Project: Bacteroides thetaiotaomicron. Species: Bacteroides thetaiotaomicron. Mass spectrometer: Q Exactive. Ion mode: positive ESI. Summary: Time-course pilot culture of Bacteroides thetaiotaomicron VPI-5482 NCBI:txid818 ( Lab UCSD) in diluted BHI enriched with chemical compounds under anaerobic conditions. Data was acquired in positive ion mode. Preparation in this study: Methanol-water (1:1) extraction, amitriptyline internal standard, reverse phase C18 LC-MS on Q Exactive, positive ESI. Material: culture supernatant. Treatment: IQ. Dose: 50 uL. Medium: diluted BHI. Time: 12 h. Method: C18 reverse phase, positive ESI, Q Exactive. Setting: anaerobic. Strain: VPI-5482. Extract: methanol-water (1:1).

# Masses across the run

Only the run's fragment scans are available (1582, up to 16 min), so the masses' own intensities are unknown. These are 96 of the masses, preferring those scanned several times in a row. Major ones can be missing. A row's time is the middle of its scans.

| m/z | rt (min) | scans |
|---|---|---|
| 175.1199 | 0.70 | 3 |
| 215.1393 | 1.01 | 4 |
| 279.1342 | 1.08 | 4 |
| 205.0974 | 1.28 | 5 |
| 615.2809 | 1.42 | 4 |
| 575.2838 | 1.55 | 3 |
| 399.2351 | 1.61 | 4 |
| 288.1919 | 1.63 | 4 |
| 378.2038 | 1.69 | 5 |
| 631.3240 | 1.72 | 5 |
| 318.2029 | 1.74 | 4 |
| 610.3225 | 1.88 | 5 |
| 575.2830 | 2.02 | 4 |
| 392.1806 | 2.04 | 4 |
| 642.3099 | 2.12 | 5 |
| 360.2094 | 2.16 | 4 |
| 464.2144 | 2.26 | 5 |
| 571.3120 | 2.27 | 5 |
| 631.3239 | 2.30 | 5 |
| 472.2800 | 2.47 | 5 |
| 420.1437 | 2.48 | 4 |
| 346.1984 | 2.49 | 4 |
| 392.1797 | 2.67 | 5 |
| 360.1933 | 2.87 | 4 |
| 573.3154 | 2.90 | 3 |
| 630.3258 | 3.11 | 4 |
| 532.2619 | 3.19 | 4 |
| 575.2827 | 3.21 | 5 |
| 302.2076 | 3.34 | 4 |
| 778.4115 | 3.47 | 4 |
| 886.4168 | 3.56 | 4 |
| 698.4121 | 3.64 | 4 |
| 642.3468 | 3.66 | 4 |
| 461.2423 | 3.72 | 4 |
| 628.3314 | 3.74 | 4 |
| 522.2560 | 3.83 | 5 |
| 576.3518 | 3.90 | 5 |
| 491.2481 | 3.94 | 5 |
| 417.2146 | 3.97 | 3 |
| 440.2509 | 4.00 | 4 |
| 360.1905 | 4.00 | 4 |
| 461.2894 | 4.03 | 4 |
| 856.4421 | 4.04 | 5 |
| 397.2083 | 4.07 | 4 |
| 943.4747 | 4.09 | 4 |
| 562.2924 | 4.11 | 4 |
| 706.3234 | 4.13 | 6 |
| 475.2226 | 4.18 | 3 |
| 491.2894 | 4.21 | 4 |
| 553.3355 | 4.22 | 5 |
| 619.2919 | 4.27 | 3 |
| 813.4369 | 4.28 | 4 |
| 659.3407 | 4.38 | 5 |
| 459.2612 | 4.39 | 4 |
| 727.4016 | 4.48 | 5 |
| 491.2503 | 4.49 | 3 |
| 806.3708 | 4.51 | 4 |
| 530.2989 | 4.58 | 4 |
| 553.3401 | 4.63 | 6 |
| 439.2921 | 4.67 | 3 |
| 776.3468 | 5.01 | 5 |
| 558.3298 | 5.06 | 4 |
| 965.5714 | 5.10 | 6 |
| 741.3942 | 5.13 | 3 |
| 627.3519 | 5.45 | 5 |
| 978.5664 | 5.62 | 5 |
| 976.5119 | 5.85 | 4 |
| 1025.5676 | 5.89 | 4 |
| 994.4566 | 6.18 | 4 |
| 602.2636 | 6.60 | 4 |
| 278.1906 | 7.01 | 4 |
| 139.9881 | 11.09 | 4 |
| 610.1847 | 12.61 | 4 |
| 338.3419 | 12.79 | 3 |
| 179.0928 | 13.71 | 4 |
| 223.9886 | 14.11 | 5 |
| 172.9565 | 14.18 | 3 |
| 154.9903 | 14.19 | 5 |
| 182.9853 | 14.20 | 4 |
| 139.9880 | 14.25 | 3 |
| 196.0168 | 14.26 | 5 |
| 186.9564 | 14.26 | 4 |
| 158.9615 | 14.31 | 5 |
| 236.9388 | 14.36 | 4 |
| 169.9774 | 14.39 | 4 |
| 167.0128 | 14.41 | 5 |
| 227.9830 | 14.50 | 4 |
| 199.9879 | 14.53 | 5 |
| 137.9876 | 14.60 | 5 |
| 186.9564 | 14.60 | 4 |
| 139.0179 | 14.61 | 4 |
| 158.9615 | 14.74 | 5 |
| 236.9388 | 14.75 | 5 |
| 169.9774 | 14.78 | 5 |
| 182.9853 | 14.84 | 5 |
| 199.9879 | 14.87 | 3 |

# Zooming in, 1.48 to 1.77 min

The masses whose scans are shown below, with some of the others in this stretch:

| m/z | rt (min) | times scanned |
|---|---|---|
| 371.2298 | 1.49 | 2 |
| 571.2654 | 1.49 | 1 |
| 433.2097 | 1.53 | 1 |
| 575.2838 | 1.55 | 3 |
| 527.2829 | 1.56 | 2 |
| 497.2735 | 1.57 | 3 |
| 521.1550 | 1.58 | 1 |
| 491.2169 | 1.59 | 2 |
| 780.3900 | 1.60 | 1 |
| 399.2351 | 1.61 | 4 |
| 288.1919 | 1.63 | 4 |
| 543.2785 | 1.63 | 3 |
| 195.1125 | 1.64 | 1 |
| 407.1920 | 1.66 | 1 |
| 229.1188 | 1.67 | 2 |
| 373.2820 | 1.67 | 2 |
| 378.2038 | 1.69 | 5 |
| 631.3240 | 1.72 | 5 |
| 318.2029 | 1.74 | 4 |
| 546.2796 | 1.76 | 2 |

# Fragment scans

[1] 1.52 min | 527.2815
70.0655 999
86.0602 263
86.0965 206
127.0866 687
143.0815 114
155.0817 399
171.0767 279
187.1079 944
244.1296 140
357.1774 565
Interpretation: Likely formula C23H38N6O8 ([M+H]+, ion C23H39N6O8+). (p = 0.86).
Assigned peaks:
70.0655: C4H8N+
86.0602: C4H8NO+
86.0965: C5H12N+
127.0866: C6H11N2O+
143.0815: C6H11N2O2+
155.0817: C7H11N2O2+
171.0767: C7H11N2O3+
187.1079: C8H15N2O3+
244.1296: C10H18N3O4+
357.1774: C15H25N4O6+

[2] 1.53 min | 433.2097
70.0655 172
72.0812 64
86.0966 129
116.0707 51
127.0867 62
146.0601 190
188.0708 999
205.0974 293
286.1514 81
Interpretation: [M+H]+ of C21H28N4O6; a weak lead is CCC(C)C(N)C(=O)NC(CC(=O)O)C(=O)NC(Cc1c[nH]c2ccccc12)C(=O)O or something close to it. This scan alone may not settle the call. (p = 0.50).
Assigned peaks:
70.0655: C4H8N+
72.0812: C4H10N+
86.0966: C5H12N+
116.0707: C5H10NO2+
127.0867: C6H11N2O+
146.0601: C9H8NO+
188.0708: C11H10NO2+
205.0974: C11H13N2O2+

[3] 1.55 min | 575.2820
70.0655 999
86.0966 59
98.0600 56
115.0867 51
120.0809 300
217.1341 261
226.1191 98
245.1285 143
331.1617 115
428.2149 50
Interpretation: Likely NC(=O)CCC(NC(=O)C1CCCN1C(=O)C1CCCN1C(=O)C(N)Cc1ccccc1)C(=O)NC(CO)C(=O)O or a close isomer (C27H38N6O8, [M+H]+). (p = 0.73). Class: Polypeptides.
Assigned peaks:
70.0655: C4H8N+
86.0966: C5H12N+
98.0600: C5H8NO+
115.0867: C5H11N2O+
120.0809: C8H10N+
217.1341: C13H17N2O+
226.1191: C10H16N3O3+
245.1285: C14H17N2O2+
331.1617: C13H23N4O6+
428.2149: C18H30N5O7+

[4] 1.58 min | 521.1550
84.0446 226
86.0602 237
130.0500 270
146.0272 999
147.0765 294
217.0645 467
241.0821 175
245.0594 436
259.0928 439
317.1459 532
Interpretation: Fragments with one fitting formula: 147.0765 C5H11N2O3+, 130.0500 C5H8NO3+, 86.0602 C4H8NO+, 84.0446 C4H6NO+. Often a marker: 84.0446 (glutamate or glutamine fragment); isomers are possible.

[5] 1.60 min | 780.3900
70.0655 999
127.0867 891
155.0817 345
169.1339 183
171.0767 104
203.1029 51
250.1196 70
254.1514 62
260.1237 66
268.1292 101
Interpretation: Ion formula probably C34H54N9O12+. (p = 0.89).
Assigned peaks:
70.0655: C4H8N+
127.0867: C6H11N2O+
155.0817: C7H11N2O2+
169.1339: C9H17N2O+
171.0767: C7H11N2O3+
203.1029: C8H15N2O4+
250.1196: C12H16N3O3+
260.1237: C10H18N3O5+
268.1292: C12H18N3O4+

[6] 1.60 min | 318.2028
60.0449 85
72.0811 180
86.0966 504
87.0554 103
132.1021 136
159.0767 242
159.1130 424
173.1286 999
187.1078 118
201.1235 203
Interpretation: Likely formula C14H27N3O5 ([M+H]+, ion C14H28N3O5+). (p = 0.97). Class: Carboxylic acids and derivatives.
Chance of each structure for C14H27N3O5 [M+H]+:
0.20 Ser-Val-Ile, CCC(C)C(NC(=O)C(NC(=O)C(N)CO)C(C)C)C(=O)O
0.15 Ser-Val-Leu, CC(C)CC(NC(=O)C(NC(=O)C(N)CO)C(C)C)C(=O)O
0.07 Ser-Leu-Val, CC(C)CC(NC(=O)C(N)CO)C(=O)NC(C(=O)O)C(C)C
0.58 not listed
Assigned peaks:
60.0449: C2H6NO+
72.0811: C4H10N+
86.0966: C5H12N+
87.0554: C3H7N2O+
132.1021: C6H14NO2+
159.0767: C6H11N2O3+
159.1130: C7H15N2O2+
173.1286: C8H17N2O2+
187.1078: C8H15N2O3+
201.1235: C9H17N2O3+

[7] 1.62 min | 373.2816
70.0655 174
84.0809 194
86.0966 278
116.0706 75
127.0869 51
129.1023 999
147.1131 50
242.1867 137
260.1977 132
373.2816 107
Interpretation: [M+H]+ of C18H36N4O4; a weak lead is Lys-Ile-Leu, CCC(C)C(NC(=O)C(N)CCCCN)C(=O)NC(CC(C)C)C(=O)O or something close to it. (p = 0.52). Class: Polypeptides.
Assigned peaks:
70.0655: C4H8N+
84.0809: C5H10N+
86.0966: C5H12N+
116.0706: C5H10NO2+
127.0869: C6H11N2O+
129.1023: C6H13N2O+
147.1131: C6H15N2O2+
242.1867: C12H24N3O2+
260.1977: C12H26N3O3+
373.2816: C18H37N4O4+ precursor

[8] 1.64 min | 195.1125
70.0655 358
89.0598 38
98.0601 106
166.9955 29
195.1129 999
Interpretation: [M+H]+ of C10H14N2O2; a weak lead is O=C1C2CCCN2C(=O)C2CCCN12 or something close to it. (p = 0.63). Class: Carboxylic acids and derivatives.
Assigned peaks:
70.0655: C4H8N+
98.0601: C5H8NO+ (loss of C5H7NO)
195.1129: C10H15N2O2+ precursor

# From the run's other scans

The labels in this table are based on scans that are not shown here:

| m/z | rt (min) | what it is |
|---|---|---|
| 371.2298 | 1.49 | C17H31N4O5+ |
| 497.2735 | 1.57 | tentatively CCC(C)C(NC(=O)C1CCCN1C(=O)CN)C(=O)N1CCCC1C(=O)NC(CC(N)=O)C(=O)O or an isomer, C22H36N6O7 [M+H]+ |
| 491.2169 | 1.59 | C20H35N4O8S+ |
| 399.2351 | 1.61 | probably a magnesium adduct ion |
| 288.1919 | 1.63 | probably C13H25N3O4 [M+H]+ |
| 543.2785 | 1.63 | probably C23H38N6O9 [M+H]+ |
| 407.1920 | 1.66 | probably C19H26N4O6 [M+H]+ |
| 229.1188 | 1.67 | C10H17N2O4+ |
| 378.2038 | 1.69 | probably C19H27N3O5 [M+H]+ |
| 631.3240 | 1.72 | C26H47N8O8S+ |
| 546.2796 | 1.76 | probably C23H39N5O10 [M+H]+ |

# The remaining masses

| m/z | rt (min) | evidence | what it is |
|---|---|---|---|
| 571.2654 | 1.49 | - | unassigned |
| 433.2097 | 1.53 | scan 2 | tentatively CCC(C)C(N)C(=O)NC(CC(=O)O)C(=O)NC(Cc1c[nH]c2ccccc12)C(=O)O or an isomer, C21H28N4O6 [M+H]+ |
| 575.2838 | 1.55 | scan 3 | likely NC(=O)CCC(NC(=O)C1CCCN1C(=O)C1CCCN1C(=O)C(N)Cc1ccccc1)C(=O)NC(CO)C(=O)O or an isomer, C27H38N6O8 [M+H]+ |
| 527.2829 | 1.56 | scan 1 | probably C23H38N6O8 [M+H]+ |
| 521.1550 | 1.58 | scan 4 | unassigned |
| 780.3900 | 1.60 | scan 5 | tentatively C34H54N9O12+ |
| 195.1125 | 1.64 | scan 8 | tentatively O=C1C2CCCN2C(=O)C2CCCN12 or an isomer, C10H14N2O2 [M+H]+ |
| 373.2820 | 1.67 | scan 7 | tentatively Lys-Ile-Leu or an isomer, C18H36N4O4 [M+H]+ |
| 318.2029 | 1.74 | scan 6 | probably C14H27N3O5 [M+H]+ |